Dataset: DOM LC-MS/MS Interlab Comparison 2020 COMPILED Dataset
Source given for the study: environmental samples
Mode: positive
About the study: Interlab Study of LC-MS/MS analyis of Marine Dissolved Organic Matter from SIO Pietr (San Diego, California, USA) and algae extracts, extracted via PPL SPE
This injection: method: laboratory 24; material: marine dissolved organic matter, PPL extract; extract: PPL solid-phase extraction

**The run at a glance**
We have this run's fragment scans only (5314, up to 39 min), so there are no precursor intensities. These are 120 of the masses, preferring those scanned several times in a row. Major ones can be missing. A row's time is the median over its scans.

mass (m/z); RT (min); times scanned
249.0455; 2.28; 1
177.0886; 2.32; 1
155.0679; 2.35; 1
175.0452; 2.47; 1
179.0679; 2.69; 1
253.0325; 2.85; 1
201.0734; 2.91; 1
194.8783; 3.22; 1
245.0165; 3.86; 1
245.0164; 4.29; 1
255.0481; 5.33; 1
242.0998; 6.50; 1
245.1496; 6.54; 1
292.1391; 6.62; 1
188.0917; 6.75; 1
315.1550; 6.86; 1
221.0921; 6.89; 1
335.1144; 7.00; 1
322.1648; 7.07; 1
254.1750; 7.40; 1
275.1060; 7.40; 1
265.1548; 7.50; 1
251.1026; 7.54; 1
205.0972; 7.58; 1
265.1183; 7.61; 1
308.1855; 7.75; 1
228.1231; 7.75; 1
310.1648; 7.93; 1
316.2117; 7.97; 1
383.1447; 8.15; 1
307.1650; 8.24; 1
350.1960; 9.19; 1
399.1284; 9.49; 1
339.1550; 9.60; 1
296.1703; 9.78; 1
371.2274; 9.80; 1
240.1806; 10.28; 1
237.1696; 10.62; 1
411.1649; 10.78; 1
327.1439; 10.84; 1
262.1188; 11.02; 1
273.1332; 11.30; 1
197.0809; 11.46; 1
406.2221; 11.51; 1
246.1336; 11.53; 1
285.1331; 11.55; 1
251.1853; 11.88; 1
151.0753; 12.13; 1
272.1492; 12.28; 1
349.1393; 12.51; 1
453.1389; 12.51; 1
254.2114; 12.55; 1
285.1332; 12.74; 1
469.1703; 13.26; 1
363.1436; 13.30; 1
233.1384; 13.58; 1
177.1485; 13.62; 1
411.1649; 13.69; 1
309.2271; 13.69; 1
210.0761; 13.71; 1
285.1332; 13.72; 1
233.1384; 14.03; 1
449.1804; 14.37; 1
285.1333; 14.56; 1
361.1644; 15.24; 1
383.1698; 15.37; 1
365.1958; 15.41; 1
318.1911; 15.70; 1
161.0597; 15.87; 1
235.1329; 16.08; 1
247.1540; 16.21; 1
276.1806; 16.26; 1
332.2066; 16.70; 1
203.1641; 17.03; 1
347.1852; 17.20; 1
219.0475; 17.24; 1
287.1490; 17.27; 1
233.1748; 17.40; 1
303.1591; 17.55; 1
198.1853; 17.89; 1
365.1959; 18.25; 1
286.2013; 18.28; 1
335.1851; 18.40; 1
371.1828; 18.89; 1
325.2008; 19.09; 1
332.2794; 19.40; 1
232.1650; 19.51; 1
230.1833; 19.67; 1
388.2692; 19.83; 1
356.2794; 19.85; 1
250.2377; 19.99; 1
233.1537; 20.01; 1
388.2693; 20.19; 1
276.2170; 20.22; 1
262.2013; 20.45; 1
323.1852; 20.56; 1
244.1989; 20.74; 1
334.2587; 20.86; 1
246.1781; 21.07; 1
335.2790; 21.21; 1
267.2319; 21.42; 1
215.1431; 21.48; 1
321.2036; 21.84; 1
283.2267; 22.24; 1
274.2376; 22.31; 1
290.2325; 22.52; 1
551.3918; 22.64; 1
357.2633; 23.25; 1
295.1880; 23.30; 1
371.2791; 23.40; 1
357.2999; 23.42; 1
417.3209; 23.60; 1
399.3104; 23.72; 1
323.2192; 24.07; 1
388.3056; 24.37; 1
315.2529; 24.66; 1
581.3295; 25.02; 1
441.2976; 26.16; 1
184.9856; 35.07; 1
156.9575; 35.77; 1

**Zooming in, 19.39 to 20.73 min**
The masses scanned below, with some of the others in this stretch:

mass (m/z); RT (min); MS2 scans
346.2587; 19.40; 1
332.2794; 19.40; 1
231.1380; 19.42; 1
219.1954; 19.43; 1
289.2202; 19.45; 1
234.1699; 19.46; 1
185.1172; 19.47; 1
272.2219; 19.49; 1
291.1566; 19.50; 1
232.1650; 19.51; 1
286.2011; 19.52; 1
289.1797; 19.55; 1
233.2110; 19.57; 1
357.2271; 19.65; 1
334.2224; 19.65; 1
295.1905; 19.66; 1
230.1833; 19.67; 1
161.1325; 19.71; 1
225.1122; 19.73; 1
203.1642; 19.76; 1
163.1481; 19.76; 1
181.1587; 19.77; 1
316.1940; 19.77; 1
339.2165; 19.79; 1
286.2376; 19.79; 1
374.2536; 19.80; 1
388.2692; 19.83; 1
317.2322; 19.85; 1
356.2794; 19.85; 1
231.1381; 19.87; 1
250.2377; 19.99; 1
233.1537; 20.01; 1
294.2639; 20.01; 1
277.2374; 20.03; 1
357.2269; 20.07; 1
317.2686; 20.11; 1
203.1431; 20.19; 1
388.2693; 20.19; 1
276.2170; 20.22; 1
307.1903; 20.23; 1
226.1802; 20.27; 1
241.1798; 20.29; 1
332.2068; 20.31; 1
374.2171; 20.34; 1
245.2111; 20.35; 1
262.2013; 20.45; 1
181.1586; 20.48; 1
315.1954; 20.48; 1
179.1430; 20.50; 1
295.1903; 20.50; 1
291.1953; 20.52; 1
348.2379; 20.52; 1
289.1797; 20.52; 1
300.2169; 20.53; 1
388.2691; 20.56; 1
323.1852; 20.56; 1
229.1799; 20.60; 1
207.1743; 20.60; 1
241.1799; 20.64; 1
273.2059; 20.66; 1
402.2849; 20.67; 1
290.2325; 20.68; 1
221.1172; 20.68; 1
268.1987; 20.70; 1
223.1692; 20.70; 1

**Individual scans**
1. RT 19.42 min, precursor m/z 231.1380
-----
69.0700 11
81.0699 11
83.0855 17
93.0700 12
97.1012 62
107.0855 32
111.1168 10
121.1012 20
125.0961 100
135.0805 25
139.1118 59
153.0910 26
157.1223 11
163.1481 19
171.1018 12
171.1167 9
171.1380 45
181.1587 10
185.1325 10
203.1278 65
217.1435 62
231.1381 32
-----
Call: The ion is C15H19O2+.
Peak assignments: 69.0700 C5H9+; 81.0699 C6H9+; 83.0855 C6H11+; 93.0700 C7H9+; 97.1012 C7H13+; 107.0855 C8H11+; 111.1168 C8H15+; 121.1012 C9H13+; 125.0961 C8H13O+; 135.0805 C9H11O+ (C6H8O lost); 139.1118 C9H15O+ (C6H4O lost); 153.0910 C9H13O2+ (C6H6 lost); 171.1167 C13H15+ (C2H4O2 lost); 185.1325 C14H17+ (CH2O2 lost); 231.1381 C15H19O2+ (precursor)

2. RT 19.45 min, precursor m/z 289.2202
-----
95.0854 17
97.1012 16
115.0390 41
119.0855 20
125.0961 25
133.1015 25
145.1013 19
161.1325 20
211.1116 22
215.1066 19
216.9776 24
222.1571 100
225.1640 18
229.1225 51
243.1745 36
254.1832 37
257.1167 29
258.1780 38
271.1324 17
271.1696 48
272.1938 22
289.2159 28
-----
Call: Best ion formula, uncertain: C15H30NO4+. The selected precursor is its M+1 isotope peak.

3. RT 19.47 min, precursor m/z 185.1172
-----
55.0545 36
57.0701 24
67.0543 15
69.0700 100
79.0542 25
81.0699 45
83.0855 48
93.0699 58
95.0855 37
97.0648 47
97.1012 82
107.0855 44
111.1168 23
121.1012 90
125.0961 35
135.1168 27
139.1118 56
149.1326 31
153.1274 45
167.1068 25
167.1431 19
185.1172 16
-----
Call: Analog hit: FA 13:1;O2 | [M+H-H2O]+ | delta -42.0470 | -C3H6. That gives C10H17O3+. Treat the relationship as a lead only.
Peak assignments: 55.0545 C4H7+; 57.0701 C4H9+; 67.0543 C5H7+; 69.0700 C5H9+; 79.0542 C6H7+; 81.0699 C6H9+; 83.0855 C6H11+; 93.0699 C7H9+ (C3H8O3 lost); 95.0855 C7H11+ (C3H6O3 lost); 97.0648 C6H9O+ (C4H8O2 lost); 97.1012 C7H13+ (C3H4O3 lost); 107.0855 C8H11+ (C2H6O3 lost); 111.1168 C8H15+ (C2H2O3 lost); 121.1012 C9H13+ (CH2O2 + H2O lost); 125.0961 C8H13O+ (C2H4O2 lost); 139.1118 C9H15O+ (CH2O2 lost); 185.1172 C10H17O3+ (precursor)

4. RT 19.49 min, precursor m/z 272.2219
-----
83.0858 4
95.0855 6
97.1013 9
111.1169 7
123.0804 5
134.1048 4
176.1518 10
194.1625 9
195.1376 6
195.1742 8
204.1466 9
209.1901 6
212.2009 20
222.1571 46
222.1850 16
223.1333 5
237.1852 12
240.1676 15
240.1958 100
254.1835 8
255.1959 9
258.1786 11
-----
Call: Ion C15H30NO3+, likely [M+H]+ of C15H29NO3; structure open.
Peak assignments: 83.0858 C6H11+; 95.0855 C7H11+; 97.1013 C7H13+; 111.1169 C8H15+; 123.0804 C8H11O+; 195.1376 C12H19O2+; 195.1742 C13H23O+ (C2H7NO2 lost); 209.1901 C14H25O+ (CH5NO2 lost); 212.2009 C13H26NO+ (C2H4O2 lost); 222.1850 C14H24NO+; 237.1852 C15H25O2+ (H2O + NH3 lost); 240.1958 C14H26NO2+ (CH4O lost); 255.1959 C15H27O3+ (NH3 lost)

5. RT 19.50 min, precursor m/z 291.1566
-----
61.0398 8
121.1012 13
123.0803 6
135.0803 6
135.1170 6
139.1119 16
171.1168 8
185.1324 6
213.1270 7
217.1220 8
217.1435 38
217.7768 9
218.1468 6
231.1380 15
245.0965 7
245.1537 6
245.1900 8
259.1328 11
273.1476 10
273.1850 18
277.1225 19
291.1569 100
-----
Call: Best ion formula, uncertain: C15H24NaO4+. This ion alone may not settle the call.
Peak assignments: 121.1012 C9H13+; 123.0803 C8H11O+; 135.0803 C9H11O+; 135.1170 C10H15+; 139.1119 C9H15O+; 171.1168 C13H15+; 185.1324 C14H17+; 213.1270 C15H17O+; 217.1220 C14H17O2+; 217.1435 C11H21O4+ (C4H3Na lost); 231.1380 C15H19O2+; 291.1569 C15H24NaO4+ (precursor)

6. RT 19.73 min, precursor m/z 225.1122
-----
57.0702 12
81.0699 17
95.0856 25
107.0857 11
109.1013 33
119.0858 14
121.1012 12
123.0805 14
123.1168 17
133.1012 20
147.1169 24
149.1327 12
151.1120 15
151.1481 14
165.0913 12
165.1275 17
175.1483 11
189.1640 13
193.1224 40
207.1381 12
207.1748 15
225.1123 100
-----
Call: Ion C12H17O4+, likely [M+H]+ of C12H16O4; structure open.
Peak assignments: 57.0702 C4H9+; 81.0699 C6H9+; 95.0856 C7H11+; 107.0857 C8H11+; 109.1013 C8H13+; 119.0858 C9H11+; 121.1012 C9H13+; 123.0805 C8H11O+; 123.1168 C9H15+; 133.1012 C10H13+ (C2H4O4 lost); 147.1169 C11H15+ (CH2O4 lost); 151.1120 C10H15O+ (C2H2O3 lost); 165.0913 C10H13O2+ (C2H4O2 lost); 225.1123 C12H17O4+ (precursor)

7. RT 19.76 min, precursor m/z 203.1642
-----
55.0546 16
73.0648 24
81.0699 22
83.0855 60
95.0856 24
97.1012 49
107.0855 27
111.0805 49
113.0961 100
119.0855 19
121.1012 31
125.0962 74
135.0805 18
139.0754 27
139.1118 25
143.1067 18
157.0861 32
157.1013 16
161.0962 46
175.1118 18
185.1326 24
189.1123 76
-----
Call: Ion C11H23O3+, likely [M+H]+ of C11H22O3; structure open.
Peak assignments: 55.0546 C4H7+; 73.0648 C4H9O+; 81.0699 C6H9+; 83.0855 C6H11+; 95.0856 C7H11+; 97.1012 C7H13+; 107.0855 C8H11+; 111.0805 C7H11O+; 113.0961 C7H13O+ (C4H10O2 lost); 119.0855 C9H11+; 121.1012 C9H13+; 125.0962 C8H13O+; 139.1118 C9H15O+; 143.1067 C8H15O2+ (C3H8O lost)

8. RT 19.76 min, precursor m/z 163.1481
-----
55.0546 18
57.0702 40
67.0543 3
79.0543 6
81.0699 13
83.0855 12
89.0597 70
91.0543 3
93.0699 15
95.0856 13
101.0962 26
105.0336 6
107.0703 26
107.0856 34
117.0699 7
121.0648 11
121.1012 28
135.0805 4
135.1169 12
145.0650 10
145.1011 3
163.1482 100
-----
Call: The ion is C12H19+. This ion alone may not settle the call.
Peak assignments: 55.0546 C4H7+; 57.0702 C4H9+; 67.0543 C5H7+ (C7H12 lost); 79.0543 C6H7+ (C6H12 lost); 81.0699 C6H9+ (C6H10 lost); 83.0855 C6H11+ (C6H8 lost); 93.0699 C7H9+ (C5H10 lost); 95.0856 C7H11+ (C5H8 lost); 107.0856 C8H11+ (C4H8 lost); 121.1012 C9H13+ (C3H6 lost); 135.1169 C10H15+ (C2H4 lost); 163.1482 C12H19+ (precursor)

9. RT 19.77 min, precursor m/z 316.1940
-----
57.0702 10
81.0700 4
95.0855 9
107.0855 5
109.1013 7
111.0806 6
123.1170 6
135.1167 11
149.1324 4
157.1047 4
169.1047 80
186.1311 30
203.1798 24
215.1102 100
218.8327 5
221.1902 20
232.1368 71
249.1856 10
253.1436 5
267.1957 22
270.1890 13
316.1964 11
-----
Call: Ion C16H30NO3S+, likely [M+H]+ of C16H29NO3S; structure open.
Peak assignments: 57.0702 C4H9+; 81.0700 C6H9+; 95.0855 C7H11+; 107.0855 C8H11+; 109.1013 C8H13+; 111.0806 C7H11O+; 123.1170 C9H15+; 135.1167 C10H15+; 149.1324 C11H17+; 157.1047 C9H17S+; 169.1047 C10H17S+; 186.1311 C10H20NS+; 203.1798 C15H23+; 215.1102 C11H19O2S+; 221.1902 C15H25O+ (CH5NO2S lost); 232.1368 C11H22NO2S+ (C5H8O lost); 249.1856 C16H25O2+; 267.1957 C16H27O3+ (H3NS lost); 270.1890 C15H28NOS+ (CH2O2 lost); 316.1964 C16H30NO3S+ (precursor)

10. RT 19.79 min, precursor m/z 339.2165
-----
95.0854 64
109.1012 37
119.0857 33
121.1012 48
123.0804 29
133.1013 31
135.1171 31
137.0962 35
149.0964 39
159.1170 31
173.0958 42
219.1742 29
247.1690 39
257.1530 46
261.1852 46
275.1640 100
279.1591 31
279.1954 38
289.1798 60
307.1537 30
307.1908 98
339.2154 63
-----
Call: Ion C19H31O5+, likely [M+H]+ of C19H30O5; structure open.
Peak assignments: 95.0854 C7H11+; 109.1012 C8H13+; 119.0857 C9H11+; 121.1012 C9H13+; 123.0804 C8H11O+; 133.1013 C10H13+; 135.1171 C10H15+; 137.0962 C9H13O+; 149.0964 C10H13O+; 159.1170 C12H15+; 173.0958 C12H13O+; 219.1742 C15H23O+; 247.1690 C16H23O2+ (C3H8O3 lost); 257.1530 C17H21O2+; 261.1852 C17H25O2+ (C2H6O3 lost); 275.1640 C17H23O3+; 279.1591 C16H23O4+ (C3H8O lost); 279.1954 C17H27O3+ (C2H4O2 lost); 289.1798 C18H25O3+; 307.1908 C18H27O4+ (CH4O lost); 339.2154 C19H31O5+ (precursor)

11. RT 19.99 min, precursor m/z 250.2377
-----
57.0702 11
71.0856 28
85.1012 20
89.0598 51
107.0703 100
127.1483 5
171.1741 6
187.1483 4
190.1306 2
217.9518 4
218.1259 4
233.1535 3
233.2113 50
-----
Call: Ion C13H32NO3+, likely [M+NH4]+ of C13H28O3; structure open.
Peak assignments: 57.0702 C4H9+; 71.0856 C5H11+; 85.1012 C6H13+; 107.0703 C4H11O3+; 127.1483 C9H19+; 171.1741 C11H23O+; 233.2113 C13H29O3+ (NH3 lost)
Chance of each structure for C13H28O3 [M+NH4]+: 2-(2-nonoxyethoxy)ethanol, CCCCCCCCCOCCOCCO 0.41; 2-[2-(7-methyloctoxy)ethoxy]ethanol, CC(C)CCCCCCOCCOCCO 0.09; 2-[2-(6-methyloctoxy)ethoxy]ethanol, CCC(C)CCCCCOCCOCCO 0.04; none of these 0.46

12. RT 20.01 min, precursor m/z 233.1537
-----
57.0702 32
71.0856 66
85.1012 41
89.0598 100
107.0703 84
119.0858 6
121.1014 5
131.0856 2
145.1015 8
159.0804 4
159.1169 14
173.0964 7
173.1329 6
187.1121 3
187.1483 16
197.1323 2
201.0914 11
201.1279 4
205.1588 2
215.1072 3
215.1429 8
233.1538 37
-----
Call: The ion is C15H21O2+.
Peak assignments: 57.0702 C4H9+; 71.0856 C5H11+; 85.1012 C6H13+; 119.0858 C9H11+; 121.1014 C9H13+; 145.1015 C11H13+ (C4H8O2 lost); 159.1169 C12H15+ (C3H6O2 lost); 173.0964 C12H13O+ (C3H8O lost); 173.1329 C13H17+ (C2H4O2 lost); 187.1483 C14H19+ (CH2O2 lost); 215.1429 C15H19O+ (H2O lost); 233.1538 C15H21O2+ (precursor)

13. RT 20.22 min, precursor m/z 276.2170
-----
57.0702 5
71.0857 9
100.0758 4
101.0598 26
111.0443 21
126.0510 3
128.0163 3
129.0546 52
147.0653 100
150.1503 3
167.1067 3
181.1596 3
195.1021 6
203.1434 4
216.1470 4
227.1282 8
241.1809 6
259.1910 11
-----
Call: The ion is C14H30NO4+.
Peak assignments: 57.0702 C4H9+; 71.0857 C5H11+; 101.0598 C5H9O2+; 111.0443 C6H7O2+; 129.0546 C6H9O3+; 147.0653 C6H11O4+; 241.1809 C14H25O3+ (H2O + NH3 lost); 259.1910 C14H27O4+ (NH3 lost)

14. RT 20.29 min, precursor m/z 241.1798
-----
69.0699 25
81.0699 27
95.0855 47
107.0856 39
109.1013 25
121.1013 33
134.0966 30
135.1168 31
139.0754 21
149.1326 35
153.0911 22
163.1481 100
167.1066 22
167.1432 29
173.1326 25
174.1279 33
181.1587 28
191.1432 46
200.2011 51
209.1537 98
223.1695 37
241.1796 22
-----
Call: Ion C14H25O3+, likely [M+H]+ of C14H24O3; structure open.
Peak assignments: 69.0699 C5H9+; 81.0699 C6H9+; 95.0855 C7H11+; 107.0856 C8H11+; 109.1013 C8H13+; 121.1013 C9H13+; 135.1168 C10H15+; 139.0754 C8H11O2+; 149.1326 C11H17+ (C3H8O3 lost); 153.0911 C9H13O2+ (C5H12O lost); 163.1481 C12H19+ (C2H6O3 lost); 167.1066 C10H15O2+ (C4H10O lost); 167.1432 C11H19O+ (C3H6O2 lost); 173.1326 C13H17+; 181.1587 C12H21O+ (C2H4O2 lost); 191.1432 C13H19O+; 209.1537 C13H21O2+ (CH4O lost); 223.1695 C14H23O2+ (H2O lost); 241.1796 C14H25O3+ (precursor)

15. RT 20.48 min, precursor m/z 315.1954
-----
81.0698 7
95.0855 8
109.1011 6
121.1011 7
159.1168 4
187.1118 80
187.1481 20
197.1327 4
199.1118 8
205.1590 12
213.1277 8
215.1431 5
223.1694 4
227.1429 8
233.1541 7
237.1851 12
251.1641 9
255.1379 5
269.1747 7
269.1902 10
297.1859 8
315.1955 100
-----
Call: The ion is C20H27O3+.
Peak assignments: 81.0698 C6H9+; 95.0855 C7H11+; 109.1011 C8H13+; 121.1011 C9H13+; 159.1168 C12H15+; 187.1118 C13H15O+; 187.1481 C14H19+; 197.1327 C15H17+; 199.1118 C14H15O+; 205.1590 C14H21O+; 213.1277 C15H17O+; 215.1431 C15H19O+; 223.1694 C14H23O2+ (C6H4O lost); 227.1429 C16H19O+ (C4H8O2 lost); 233.1541 C15H21O2+ (C5H6O lost); 251.1641 C15H23O3+ (C5H4 lost); 255.1379 C17H19O2+ (C3H8O lost); 269.1902 C19H25O+ (CH2O2 lost); 297.1859 C20H25O2+ (H2O lost); 315.1955 C20H27O3+ (precursor)

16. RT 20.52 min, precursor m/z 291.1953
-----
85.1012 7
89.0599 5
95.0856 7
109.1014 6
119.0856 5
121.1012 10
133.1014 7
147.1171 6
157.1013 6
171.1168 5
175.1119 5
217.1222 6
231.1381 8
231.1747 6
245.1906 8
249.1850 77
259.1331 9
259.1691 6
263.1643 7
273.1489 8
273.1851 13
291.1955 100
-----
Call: The ion is C18H27O3+.
Peak assignments: 85.1012 C6H13+; 95.0856 C7H11+; 109.1014 C8H13+; 119.0856 C9H11+; 121.1012 C9H13+; 133.1014 C10H13+; 147.1171 C11H15+; 157.1013 C12H13+; 171.1168 C13H15+; 175.1119 C12H15O+; 217.1222 C14H17O2+ (C4H10O lost); 231.1381 C15H19O2+ (C3H8O lost); 231.1747 C16H23O+ (C2H4O2 lost); 245.1906 C17H25O+ (CH2O2 lost); 249.1850 C16H25O2+ (C2H2O lost); 259.1691 C17H23O2+ (CH4O lost); 263.1643 C16H23O3+ (C2H4 lost); 273.1851 C18H25O2+ (H2O lost); 291.1955 C18H27O3+ (precursor)

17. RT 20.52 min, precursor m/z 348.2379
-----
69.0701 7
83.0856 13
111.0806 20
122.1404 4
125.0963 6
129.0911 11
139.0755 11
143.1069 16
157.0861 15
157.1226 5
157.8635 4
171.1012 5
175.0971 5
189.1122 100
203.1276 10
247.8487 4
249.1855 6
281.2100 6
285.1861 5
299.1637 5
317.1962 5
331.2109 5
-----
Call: Ion C17H34NO6+, likely [M+NH4]+ of C17H30O6; structure open.
Peak assignments: 69.0701 C5H9+; 83.0856 C6H11+; 111.0806 C7H11O+; 125.0963 C8H13O+; 129.0911 C7H13O2+; 139.0755 C8H11O2+; 143.1069 C8H15O2+; 157.0861 C8H13O3+; 157.1226 C9H17O2+; 171.1012 C9H15O3+; 175.0971 C8H15O4+; 189.1122 C9H17O4+; 203.1276 C10H19O4+; 249.1855 C16H25O2+; 317.1962 C16H29O6+ (CH5N lost); 331.2109 C17H31O6+ (NH3 lost)

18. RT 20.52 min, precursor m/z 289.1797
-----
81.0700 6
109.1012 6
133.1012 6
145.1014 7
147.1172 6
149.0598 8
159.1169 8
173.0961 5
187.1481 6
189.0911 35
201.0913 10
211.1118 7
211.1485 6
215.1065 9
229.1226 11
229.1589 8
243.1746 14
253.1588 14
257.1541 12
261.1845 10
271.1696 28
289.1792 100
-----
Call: The ion is C18H25O3+.
Peak assignments: 81.0700 C6H9+; 109.1012 C8H13+; 133.1012 C10H13+; 145.1014 C11H13+; 147.1172 C11H15+; 149.0598 C9H9O2+; 159.1169 C12H15+; 173.0961 C12H13O+; 187.1481 C14H19+; 189.0911 C12H13O2+; 201.0913 C13H13O2+ (C5H12O lost); 211.1118 C15H15O+; 211.1485 C16H19+ (C2H6O3 lost); 215.1065 C14H15O2+ (C4H10O lost); 229.1226 C15H17O2+ (C3H8O lost); 229.1589 C16H21O+ (C2H4O2 lost); 243.1746 C17H23O+ (CH2O2 lost); 253.1588 C18H21O+ (2 H2O lost); 257.1541 C17H21O2+ (CH4O lost); 261.1845 C17H25O2+ (CO lost); 271.1696 C18H23O2+ (H2O lost); 289.1792 C18H25O3+ (precursor)

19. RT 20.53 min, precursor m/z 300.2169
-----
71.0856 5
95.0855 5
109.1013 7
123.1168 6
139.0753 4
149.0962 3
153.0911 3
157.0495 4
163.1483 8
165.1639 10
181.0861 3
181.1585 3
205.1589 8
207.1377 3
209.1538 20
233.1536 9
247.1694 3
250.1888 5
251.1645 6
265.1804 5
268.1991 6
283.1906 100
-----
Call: The ion is C16H30NO4+.
Peak assignments: 71.0856 C5H11+; 95.0855 C7H11+; 109.1013 C8H13+; 123.1168 C9H15+; 157.0495 C7H9O4+; 163.1483 C12H19+; 165.1639 C12H21+; 205.1589 C14H21O+; 209.1538 C13H21O2+ (C3H9NO2 lost); 233.1536 C15H21O2+; 251.1645 C15H23O3+; 265.1804 C16H25O3+ (H2O + NH3 lost); 283.1906 C16H27O4+ (NH3 lost)

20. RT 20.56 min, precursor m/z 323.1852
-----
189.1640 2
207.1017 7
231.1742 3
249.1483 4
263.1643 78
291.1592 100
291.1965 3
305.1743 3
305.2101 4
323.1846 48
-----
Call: Ion C18H27O5+, likely [M+H]+ of C18H26O5; structure open.
Peak assignments: 207.1017 C12H15O3+; 249.1483 C15H21O3+ (C3H6O2 lost); 263.1643 C16H23O3+ (C2H4O2 lost); 291.1592 C17H23O4+ (CH4O lost); 323.1846 C18H27O5+ (precursor)

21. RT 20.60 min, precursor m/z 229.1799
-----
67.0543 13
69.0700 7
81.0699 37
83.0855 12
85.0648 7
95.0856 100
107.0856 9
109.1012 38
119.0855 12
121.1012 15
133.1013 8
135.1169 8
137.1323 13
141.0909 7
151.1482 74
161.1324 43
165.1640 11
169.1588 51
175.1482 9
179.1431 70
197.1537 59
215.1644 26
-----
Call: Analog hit: FA 12:1;O | [M+H]+ | delta +14.0157 | +CH2. Ion C13H25O3+, neutral C13H24O3. The link is tentative.
Peak assignments: 67.0543 C5H7+; 69.0700 C5H9+; 81.0699 C6H9+; 83.0855 C6H11+; 85.0648 C5H9O+; 95.0856 C7H11+; 107.0856 C8H11+; 109.1012 C8H13+; 119.0855 C9H11+; 121.1012 C9H13+; 133.1013 C10H13+; 135.1169 C10H15+; 137.1323 C10H17+ (C3H8O3 lost); 141.0909 C8H13O2+ (C5H12O lost); 151.1482 C11H19+ (C2H6O3 lost); 161.1324 C12H17+; 169.1588 C11H21O+ (C2H4O2 lost); 175.1482 C13H19+ (3 H2O lost); 179.1431 C12H19O+; 197.1537 C12H21O2+ (CH4O lost)

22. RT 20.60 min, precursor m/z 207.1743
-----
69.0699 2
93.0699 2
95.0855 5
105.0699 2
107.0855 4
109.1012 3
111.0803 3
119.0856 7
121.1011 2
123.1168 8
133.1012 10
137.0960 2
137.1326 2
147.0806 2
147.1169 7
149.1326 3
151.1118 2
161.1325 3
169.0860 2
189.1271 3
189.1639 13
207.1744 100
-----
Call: The ion is C14H23O+.
Peak assignments: 69.0699 C5H9+; 93.0699 C7H9+; 95.0855 C7H11+; 105.0699 C8H9+; 107.0855 C8H11+; 109.1012 C8H13+ (C6H10O lost); 111.0803 C7H11O+ (C7H12 lost); 119.0856 C9H11+ (C5H12O lost); 121.1011 C9H13+ (C5H10O lost); 123.1168 C9H15+ (C5H8O lost); 133.1012 C10H13+ (C4H10O lost); 137.0960 C9H13O+ (C5H10 lost); 137.1326 C10H17+ (C4H6O lost); 147.1169 C11H15+ (C3H8O lost); 149.1326 C11H17+ (C3H6O lost); 151.1118 C10H15O+ (C4H8 lost); 161.1325 C12H17+ (C2H6O lost); 189.1639 C14H21+ (H2O lost); 207.1744 C14H23O+ (precursor)

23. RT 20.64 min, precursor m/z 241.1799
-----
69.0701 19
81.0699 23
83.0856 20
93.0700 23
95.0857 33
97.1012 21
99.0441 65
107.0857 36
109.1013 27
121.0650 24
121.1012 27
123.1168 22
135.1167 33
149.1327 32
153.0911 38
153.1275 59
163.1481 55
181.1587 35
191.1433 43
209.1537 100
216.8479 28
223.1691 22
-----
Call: Ion C14H25O3+, likely [M+H]+ of C14H24O3; structure open.
Peak assignments: 69.0701 C5H9+; 81.0699 C6H9+; 83.0856 C6H11+; 93.0700 C7H9+; 95.0857 C7H11+; 97.1012 C7H13+; 99.0441 C5H7O2+; 107.0857 C8H11+; 109.1013 C8H13+; 121.0650 C8H9O+; 121.1012 C9H13+; 123.1168 C9H15+; 135.1167 C10H15+; 149.1327 C11H17+ (C3H8O3 lost); 153.0911 C9H13O2+ (C5H12O lost); 153.1275 C10H17O+ (C4H8O2 lost); 163.1481 C12H19+ (C2H6O3 lost); 181.1587 C12H21O+ (C2H4O2 lost); 191.1433 C13H19O+; 209.1537 C13H21O2+ (CH4O lost); 223.1691 C14H23O2+ (H2O lost)

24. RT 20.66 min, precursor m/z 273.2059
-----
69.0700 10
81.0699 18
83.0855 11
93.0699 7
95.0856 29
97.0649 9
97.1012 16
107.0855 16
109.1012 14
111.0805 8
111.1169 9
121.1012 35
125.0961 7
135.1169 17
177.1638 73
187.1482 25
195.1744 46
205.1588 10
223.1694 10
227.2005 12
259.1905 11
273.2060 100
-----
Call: The ion is C15H29O4+. Likely class: Fatty Acyls.
Peak assignments: 69.0700 C5H9+; 81.0699 C6H9+; 83.0855 C6H11+; 93.0699 C7H9+; 95.0856 C7H11+; 97.0649 C6H9O+; 97.1012 C7H13+; 107.0855 C8H11+; 109.1012 C8H13+; 111.0805 C7H11O+; 111.1169 C8H15+; 121.1012 C9H13+; 125.0961 C8H13O+; 135.1169 C10H15+; 177.1638 C13H21+; 187.1482 C14H19+; 195.1744 C13H23O+ (C2H6O3 lost); 205.1588 C14H21O+; 223.1694 C14H23O2+; 227.2005 C14H27O2+ (CH2O2 lost); 259.1905 C14H27O4+ (CH2 lost); 273.2060 C15H29O4+ (precursor)

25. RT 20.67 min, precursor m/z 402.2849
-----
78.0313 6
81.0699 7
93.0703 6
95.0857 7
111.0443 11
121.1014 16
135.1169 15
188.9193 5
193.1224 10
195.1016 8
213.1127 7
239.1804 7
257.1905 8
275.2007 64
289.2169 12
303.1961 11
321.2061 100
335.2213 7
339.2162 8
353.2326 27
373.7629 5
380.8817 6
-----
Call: Ion C21H40NO6+, likely [M+NH4]+ of C21H36O6; structure open.
Peak assignments: 81.0699 C6H9+; 93.0703 C7H9+; 95.0857 C7H11+; 111.0443 C6H7O2+; 121.1014 C9H13+; 135.1169 C10H15+; 193.1224 C12H17O2+; 195.1016 C11H15O3+; 213.1127 C11H17O4+; 239.1804 C18H23+; 257.1905 C18H25O+; 275.2007 C18H27O2+; 289.2169 C19H29O2+; 303.1961 C19H27O3+; 321.2061 C19H29O4+; 335.2213 C20H31O4+; 339.2162 C19H31O5+; 353.2326 C20H33O5+

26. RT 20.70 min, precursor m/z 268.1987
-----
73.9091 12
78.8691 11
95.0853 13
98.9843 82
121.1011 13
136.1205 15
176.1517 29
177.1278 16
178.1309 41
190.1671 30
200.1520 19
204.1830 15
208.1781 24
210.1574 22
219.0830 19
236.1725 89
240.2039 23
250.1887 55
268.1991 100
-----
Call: Best ion formula, uncertain: C16H27O3+. The selected precursor is its M+1 isotope peak.

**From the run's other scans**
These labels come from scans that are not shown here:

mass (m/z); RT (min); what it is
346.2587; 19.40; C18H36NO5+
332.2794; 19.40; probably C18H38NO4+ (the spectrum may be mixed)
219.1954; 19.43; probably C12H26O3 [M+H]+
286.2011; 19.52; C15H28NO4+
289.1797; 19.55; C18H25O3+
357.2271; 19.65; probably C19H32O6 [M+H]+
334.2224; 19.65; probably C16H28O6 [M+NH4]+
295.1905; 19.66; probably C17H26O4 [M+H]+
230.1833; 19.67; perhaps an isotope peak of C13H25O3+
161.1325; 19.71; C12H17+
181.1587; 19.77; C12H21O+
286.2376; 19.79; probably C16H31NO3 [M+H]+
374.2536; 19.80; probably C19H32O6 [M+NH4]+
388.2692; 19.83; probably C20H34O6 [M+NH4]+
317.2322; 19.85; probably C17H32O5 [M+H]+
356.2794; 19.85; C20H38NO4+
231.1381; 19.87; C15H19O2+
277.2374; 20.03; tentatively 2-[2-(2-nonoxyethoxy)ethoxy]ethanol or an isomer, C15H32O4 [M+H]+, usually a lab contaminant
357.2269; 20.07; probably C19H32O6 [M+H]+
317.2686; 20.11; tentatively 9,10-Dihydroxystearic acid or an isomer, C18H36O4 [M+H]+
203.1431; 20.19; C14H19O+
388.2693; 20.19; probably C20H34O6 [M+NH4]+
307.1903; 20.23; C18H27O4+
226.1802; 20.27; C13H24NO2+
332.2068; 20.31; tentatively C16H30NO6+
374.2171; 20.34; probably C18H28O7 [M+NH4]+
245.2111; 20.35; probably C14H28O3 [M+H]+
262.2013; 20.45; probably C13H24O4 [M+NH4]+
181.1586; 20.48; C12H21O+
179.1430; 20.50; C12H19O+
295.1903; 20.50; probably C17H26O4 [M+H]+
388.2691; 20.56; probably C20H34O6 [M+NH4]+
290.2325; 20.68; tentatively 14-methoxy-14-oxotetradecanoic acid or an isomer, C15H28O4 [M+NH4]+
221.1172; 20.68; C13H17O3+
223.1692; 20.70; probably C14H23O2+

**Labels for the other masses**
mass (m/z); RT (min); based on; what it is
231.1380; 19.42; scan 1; C15H19O2+
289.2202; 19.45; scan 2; perhaps an isotope peak of C15H30NO4+
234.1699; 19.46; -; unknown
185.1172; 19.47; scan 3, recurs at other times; C10H17O3+ (perhaps background, or a peak's tail)
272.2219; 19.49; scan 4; probably C15H29NO3 [M+H]+
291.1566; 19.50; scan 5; tentatively C15H24NaO4+
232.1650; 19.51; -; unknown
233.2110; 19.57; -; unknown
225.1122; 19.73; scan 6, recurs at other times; probably C12H16O4 [M+H]+ (perhaps background, or a peak's tail)
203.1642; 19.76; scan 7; probably C11H22O3 [M+H]+
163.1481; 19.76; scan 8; probably C12H19+
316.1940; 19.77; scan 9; probably C16H29NO3S [M+H]+
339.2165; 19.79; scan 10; probably C19H30O5 [M+H]+
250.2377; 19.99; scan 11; probably C13H28O3 [M+NH4]+
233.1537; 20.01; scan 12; C15H21O2+
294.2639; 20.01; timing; probably [M+NH4]+ of the molecule that gives 277.2374 (tentatively 2-[2-(2-nonoxyethoxy)ethoxy]ethanol or an isomer), usually a lab contaminant
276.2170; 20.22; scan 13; C14H30NO4+
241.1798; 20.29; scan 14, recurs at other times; probably C14H24O3 [M+H]+ (perhaps background, or a peak's tail)
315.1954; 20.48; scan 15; C20H27O3+
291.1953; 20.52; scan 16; C18H27O3+
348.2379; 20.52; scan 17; probably C17H30O6 [M+NH4]+
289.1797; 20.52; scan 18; C18H25O3+
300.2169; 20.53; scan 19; C16H30NO4+
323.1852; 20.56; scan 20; probably C18H26O5 [M+H]+
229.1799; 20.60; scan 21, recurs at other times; probably C13H24O3 [M+H]+ (perhaps background, or a peak's tail)
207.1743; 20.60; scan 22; C14H23O+
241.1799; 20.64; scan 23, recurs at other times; probably C14H24O3 [M+H]+ (perhaps background, or a peak's tail)
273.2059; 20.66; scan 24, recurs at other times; C15H29O4+ (perhaps background, or a peak's tail)
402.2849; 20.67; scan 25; probably C21H36O6 [M+NH4]+
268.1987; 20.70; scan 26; perhaps an isotope peak of C16H27O3+

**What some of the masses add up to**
- At 20.03 min, 2 masses probably come from one molecule, tentatively 2-[2-(2-nonoxyethoxy)ethoxy]ethanol or an isomer (C15H32O4), usually a lab contaminant: 277.2374 [M+H]+ and 294.2639 [M+NH4]+.